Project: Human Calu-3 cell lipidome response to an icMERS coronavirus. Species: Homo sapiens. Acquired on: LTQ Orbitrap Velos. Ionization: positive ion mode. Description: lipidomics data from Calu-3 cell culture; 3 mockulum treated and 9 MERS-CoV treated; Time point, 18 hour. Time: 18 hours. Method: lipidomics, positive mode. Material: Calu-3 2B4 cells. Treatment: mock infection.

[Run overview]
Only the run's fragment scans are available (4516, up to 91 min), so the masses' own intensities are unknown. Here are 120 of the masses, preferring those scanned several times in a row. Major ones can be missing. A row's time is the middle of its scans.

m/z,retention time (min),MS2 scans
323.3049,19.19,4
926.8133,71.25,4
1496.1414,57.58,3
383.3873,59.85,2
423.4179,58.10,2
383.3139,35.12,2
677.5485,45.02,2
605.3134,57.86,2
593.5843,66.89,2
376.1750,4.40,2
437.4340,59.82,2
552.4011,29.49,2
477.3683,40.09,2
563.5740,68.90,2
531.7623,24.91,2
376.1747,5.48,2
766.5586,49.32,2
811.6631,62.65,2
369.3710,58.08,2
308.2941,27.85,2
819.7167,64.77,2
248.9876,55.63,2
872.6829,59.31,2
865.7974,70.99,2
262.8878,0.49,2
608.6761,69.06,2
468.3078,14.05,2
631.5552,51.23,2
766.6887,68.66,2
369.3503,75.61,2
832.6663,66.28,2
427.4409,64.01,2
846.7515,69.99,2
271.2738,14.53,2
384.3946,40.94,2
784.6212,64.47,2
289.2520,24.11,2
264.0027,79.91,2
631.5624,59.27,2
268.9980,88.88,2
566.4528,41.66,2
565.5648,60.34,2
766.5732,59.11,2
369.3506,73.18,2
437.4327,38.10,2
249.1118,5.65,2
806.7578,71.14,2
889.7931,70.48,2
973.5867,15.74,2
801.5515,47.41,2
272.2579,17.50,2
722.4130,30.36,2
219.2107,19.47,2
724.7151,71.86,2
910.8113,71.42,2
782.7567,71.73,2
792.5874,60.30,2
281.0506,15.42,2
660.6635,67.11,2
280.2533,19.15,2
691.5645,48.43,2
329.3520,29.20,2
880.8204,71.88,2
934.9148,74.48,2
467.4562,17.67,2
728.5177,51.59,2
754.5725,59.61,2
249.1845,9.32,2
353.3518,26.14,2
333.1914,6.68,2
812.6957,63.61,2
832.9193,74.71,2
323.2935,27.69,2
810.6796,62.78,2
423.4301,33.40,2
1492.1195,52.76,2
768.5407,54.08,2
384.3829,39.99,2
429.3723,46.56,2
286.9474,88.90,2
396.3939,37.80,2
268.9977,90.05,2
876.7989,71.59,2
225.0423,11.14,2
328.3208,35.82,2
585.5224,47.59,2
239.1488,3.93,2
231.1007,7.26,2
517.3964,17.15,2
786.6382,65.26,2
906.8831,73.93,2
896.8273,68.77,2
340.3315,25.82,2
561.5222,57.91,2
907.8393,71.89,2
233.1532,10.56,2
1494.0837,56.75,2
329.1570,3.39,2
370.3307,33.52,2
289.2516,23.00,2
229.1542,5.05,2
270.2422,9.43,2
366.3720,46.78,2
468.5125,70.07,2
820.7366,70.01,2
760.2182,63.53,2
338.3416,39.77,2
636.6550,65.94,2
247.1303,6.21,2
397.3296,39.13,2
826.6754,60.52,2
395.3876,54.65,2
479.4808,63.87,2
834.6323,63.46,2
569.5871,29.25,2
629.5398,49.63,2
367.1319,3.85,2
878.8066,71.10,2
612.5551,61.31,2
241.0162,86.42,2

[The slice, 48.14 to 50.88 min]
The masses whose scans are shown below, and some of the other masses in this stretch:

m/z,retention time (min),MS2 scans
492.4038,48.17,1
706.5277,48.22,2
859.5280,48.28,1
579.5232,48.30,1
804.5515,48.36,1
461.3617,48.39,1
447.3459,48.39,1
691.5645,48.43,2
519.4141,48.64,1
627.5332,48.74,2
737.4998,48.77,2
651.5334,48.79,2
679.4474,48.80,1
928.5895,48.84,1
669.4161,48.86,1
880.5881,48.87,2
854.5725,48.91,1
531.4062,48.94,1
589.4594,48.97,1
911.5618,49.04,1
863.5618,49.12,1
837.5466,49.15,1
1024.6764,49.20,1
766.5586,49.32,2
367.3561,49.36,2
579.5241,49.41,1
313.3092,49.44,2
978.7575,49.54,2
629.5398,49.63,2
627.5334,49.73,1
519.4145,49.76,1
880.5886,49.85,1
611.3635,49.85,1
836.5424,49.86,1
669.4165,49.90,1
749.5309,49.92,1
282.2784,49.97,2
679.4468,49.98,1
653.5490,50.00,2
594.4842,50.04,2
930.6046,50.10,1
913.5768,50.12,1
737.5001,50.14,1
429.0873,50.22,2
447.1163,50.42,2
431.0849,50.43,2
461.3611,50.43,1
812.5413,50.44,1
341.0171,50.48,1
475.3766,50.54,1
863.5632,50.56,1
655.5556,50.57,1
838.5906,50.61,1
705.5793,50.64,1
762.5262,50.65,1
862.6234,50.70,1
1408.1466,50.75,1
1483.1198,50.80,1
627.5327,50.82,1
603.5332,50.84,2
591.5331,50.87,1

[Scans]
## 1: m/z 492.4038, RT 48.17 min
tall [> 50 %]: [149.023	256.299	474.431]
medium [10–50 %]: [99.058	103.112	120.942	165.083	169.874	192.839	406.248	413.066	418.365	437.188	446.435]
Tentative composition C30H54NO4+. A better scan would help confirm this.

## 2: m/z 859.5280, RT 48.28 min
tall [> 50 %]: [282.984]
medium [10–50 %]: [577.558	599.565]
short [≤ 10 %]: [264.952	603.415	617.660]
Tentative composition C43H81NaO13P+. A better scan would help confirm this.

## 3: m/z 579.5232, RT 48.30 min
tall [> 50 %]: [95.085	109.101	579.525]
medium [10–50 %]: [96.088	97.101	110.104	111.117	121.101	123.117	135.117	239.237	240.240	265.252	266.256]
By mass alone: 135.117 C10H15+, 123.117 C9H15+, 121.101 C9H13+, 111.117 C8H15+, 109.101 C8H13+, 97.101 C7H13+, 95.085 C7H11+. Formula candidates: C39H67N2O+, score 0.11. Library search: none.

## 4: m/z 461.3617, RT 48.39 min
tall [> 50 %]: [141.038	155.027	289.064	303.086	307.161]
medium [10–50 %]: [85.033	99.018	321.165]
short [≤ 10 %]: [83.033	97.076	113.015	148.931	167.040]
Ion formula C29H49O4+; adduct and structure open. A better scan would help confirm this. Some main peaks are unassigned, so the spectrum may be mixed.

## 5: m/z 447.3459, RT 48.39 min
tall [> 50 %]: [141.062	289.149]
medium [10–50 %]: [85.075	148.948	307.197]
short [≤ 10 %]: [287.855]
Tentative composition C28H47O4+. A better scan would help confirm this. Some main peaks are unassigned, so the spectrum may be mixed.

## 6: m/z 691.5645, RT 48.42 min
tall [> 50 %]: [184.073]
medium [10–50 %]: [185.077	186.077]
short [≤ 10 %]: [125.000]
Reads as inorganic or metal-containing ion. A better scan would help confirm this.

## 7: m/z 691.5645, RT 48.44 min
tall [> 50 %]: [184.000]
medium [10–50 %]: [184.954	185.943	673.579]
Reads as inorganic or metal-containing ion. A better scan would help confirm this.

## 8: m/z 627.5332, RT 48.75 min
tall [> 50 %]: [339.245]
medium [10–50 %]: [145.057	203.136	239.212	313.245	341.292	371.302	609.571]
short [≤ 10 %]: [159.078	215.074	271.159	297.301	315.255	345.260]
Tentative composition C41H71O4+. A better scan would help confirm this.

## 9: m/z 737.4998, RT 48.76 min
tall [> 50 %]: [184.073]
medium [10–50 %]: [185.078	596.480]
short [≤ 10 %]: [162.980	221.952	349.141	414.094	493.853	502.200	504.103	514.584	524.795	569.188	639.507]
Tentative composition C44H70N2O5P+. Another ion of the same compound would help confirm this.
Peaks:
  184.073 C5H15NO4P+

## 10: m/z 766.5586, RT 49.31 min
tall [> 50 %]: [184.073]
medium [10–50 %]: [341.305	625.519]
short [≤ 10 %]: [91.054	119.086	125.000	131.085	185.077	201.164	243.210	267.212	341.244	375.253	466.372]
Tentative composition C40H81NO10P+. A better scan would help confirm this.
Peaks:
  184.073 C5H15NO4P+
  341.305 C21H41O3+

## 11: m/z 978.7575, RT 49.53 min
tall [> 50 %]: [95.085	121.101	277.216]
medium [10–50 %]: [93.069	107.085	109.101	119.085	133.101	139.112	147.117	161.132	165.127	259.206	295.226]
Likely formula C57H100O11 ([M+NH4]+, ion C57H104NO11+). Class: Glycerolipids.
Peaks:
  93.069 C7H9+
  95.085 C7H11+
  107.085 C8H11+
  109.101 C8H13+
  119.085 C9H11+
  121.101 C9H13+
  133.101 C10H13+
  139.112 C9H15O+
  147.117 C11H15+
  161.132 C12H17+
  165.127 C11H17O+
  259.206 C18H27O+
  277.216 C18H29O2+
  295.226 C18H31O3+

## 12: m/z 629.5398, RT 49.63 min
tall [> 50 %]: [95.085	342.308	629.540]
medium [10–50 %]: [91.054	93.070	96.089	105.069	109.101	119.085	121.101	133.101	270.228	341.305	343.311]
Tentative composition C41H71O4+. The selected precursor is its M+2 isotope peak.

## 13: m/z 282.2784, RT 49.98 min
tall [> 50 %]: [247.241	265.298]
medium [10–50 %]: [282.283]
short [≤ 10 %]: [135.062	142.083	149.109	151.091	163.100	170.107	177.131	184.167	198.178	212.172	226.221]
Tentative composition C18H36NO+. Some main peaks are unassigned, so the spectrum may be mixed.

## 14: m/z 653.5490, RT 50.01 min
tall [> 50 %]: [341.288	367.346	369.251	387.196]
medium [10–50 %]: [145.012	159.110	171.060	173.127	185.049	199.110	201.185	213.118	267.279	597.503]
Ion formula C43H73O4+; adduct and structure open. A better scan would help confirm this.

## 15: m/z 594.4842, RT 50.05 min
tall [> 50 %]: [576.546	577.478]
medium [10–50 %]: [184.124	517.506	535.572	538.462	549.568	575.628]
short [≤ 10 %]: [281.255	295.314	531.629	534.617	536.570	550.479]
Ion formula C32H69NO6P+; adduct and structure open. A better scan would help confirm this.

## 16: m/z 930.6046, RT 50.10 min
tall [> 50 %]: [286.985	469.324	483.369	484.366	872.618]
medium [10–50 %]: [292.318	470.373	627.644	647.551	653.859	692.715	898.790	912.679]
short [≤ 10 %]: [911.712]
Tentative composition C49H89NO13P+.
Peaks:
  470.373 C27H53NO3P+
  483.369 C28H51O6+
  627.644 C44H83O+
  647.551 C41H76O3P+

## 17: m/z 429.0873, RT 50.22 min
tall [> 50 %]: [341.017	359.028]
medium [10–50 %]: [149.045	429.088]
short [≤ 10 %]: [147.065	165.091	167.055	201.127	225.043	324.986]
Reads as siloxane background ion.

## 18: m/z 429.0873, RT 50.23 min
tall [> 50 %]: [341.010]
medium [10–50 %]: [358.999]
Reads as siloxane background ion. A better scan would help confirm this.

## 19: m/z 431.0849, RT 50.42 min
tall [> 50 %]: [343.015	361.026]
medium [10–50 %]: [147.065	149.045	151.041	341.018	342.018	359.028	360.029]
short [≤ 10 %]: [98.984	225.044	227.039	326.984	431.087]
Reads as metal adduct ion.

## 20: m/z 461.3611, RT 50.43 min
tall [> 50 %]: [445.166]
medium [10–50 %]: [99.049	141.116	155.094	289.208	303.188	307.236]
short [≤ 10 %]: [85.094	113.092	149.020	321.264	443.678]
Ion formula C29H49O4+; adduct and structure open. A better scan would help confirm this. Some main peaks are unassigned, so the spectrum may be mixed.

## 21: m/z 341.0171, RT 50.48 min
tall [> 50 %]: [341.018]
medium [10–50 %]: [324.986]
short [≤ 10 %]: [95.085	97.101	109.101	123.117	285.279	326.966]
By mass alone: 109.101 C8H13+, 95.085 C7H11+. Formula candidates: C10H15O9P2+, score 0.15. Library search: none.

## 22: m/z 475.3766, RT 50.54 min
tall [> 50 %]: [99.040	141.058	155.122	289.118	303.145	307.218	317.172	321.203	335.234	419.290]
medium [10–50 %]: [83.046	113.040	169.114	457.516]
Ion formula C30H51O4+; adduct and structure open. A better scan would help confirm this. Some main peaks are unassigned, so the spectrum may be mixed.

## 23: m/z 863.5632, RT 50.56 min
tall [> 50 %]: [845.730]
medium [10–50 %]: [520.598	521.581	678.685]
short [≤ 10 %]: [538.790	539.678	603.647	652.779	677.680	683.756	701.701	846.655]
Tentative composition C45H84O13P+. Another ion of the same compound would help confirm this. Some main peaks are unassigned, so the spectrum may be mixed.

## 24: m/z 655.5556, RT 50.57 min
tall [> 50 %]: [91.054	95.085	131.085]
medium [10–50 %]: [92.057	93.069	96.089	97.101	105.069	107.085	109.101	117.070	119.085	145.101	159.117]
Tentative composition C43H73O4+. The selected precursor is its M+2 isotope peak.

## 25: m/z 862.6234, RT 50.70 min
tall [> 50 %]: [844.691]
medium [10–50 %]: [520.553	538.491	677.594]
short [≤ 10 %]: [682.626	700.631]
Ion formula C46H88NO13+; adduct and structure open. A better scan would help confirm this. Some main peaks are unassigned, so the spectrum may be mixed.

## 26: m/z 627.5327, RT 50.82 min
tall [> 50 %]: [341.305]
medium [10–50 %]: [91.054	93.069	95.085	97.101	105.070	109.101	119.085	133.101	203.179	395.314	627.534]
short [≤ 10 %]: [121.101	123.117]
Tentative composition C41H71O4+.
Peaks:
  91.054 C7H7+
  93.069 C7H9+
  95.085 C7H11+
  97.101 C7H13+
  105.070 C8H9+
  109.101 C8H13+
  119.085 C9H11+
  121.101 C9H13+
  123.117 C9H15+
  133.101 C10H13+
  203.179 C15H23+
  341.305 C21H41O3+
  395.314 C24H43O4+
  627.534 C41H71O4+ precursor

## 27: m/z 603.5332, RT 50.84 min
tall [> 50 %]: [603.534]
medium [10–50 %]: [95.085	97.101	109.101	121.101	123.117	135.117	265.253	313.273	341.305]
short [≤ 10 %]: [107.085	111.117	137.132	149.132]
Likely formula C39H72O5 ([M+H-H2O]+, ion C39H71O4+). Class: Glycerolipids.
Peaks:
  95.085 C7H11+
  97.101 C7H13+
  107.085 C8H11+
  109.101 C8H13+
  111.117 C8H15+
  121.101 C9H13+
  123.117 C9H15+
  135.117 C10H15+
  137.132 C10H17+
  149.132 C11H17+
  265.253 C18H33O+
  313.273 C19H37O3+
  341.305 C21H41O3+
  603.534 C39H71O4+ precursor

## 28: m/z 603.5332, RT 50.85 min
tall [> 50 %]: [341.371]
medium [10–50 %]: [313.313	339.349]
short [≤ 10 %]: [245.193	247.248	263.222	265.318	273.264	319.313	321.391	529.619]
Ion formula C39H71O4+; adduct and structure open. A better scan would help confirm this.

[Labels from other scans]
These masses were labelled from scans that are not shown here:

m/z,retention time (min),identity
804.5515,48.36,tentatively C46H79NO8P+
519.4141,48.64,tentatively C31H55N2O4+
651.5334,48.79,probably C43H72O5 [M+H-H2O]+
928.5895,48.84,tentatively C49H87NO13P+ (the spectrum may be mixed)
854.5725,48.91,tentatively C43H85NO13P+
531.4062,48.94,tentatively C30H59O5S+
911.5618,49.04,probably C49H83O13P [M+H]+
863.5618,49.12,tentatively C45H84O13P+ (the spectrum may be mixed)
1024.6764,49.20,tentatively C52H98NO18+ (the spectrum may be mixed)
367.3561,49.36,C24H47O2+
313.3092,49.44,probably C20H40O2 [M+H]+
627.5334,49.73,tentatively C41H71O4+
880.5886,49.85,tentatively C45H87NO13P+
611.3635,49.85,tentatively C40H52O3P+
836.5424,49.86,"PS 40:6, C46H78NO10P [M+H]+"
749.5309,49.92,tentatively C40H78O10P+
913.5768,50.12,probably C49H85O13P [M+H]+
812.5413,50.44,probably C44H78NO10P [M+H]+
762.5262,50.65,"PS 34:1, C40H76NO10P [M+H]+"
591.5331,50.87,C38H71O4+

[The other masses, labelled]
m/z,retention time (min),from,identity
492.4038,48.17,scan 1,tentatively C30H54NO4+
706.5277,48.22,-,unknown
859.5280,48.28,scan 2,tentatively C43H81NaO13P+
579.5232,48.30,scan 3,unknown
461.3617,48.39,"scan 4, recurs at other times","probably C29H49O4+ (the spectrum may be mixed) (perhaps background, or a peak's tail)"
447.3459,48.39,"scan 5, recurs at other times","tentatively C28H47O4+ (the spectrum may be mixed) (perhaps background, or a peak's tail)"
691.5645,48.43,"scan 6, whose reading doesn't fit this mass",unknown
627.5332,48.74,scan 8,tentatively C41H71O4+
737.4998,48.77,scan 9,tentatively C44H70N2O5P+
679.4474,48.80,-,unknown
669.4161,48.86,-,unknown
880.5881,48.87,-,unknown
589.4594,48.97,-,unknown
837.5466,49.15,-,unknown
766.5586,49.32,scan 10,tentatively C40H81NO10P+
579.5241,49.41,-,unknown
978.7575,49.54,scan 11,probably C57H100O11 [M+NH4]+
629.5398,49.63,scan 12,perhaps an isotope peak of C41H71O4+
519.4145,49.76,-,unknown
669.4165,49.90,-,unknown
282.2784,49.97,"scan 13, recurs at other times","tentatively C18H36NO+ (the spectrum may be mixed) (perhaps background, or a peak's tail)"
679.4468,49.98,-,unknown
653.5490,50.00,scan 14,probably C43H73O4+
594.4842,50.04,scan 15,probably C32H69NO6P+
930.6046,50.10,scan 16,tentatively C49H89NO13P+
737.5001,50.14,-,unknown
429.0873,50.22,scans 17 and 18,probably a siloxane background ion
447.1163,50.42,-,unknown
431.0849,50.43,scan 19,probably a metal adduct ion
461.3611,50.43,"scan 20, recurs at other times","probably C29H49O4+ (the spectrum may be mixed) (perhaps background, or a peak's tail)"
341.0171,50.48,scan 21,unknown
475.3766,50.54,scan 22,probably C30H51O4+ (the spectrum may be mixed)
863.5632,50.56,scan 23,tentatively C45H84O13P+ (the spectrum may be mixed)
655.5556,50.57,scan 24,perhaps an isotope peak of C43H73O4+
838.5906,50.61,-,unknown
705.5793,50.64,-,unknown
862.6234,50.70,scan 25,probably C46H88NO13+ (the spectrum may be mixed)
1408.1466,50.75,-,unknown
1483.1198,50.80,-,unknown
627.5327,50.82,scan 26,tentatively C41H71O4+
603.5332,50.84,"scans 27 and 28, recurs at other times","probably C39H72O5 [M+H-H2O]+ (perhaps background, or a peak's tail)"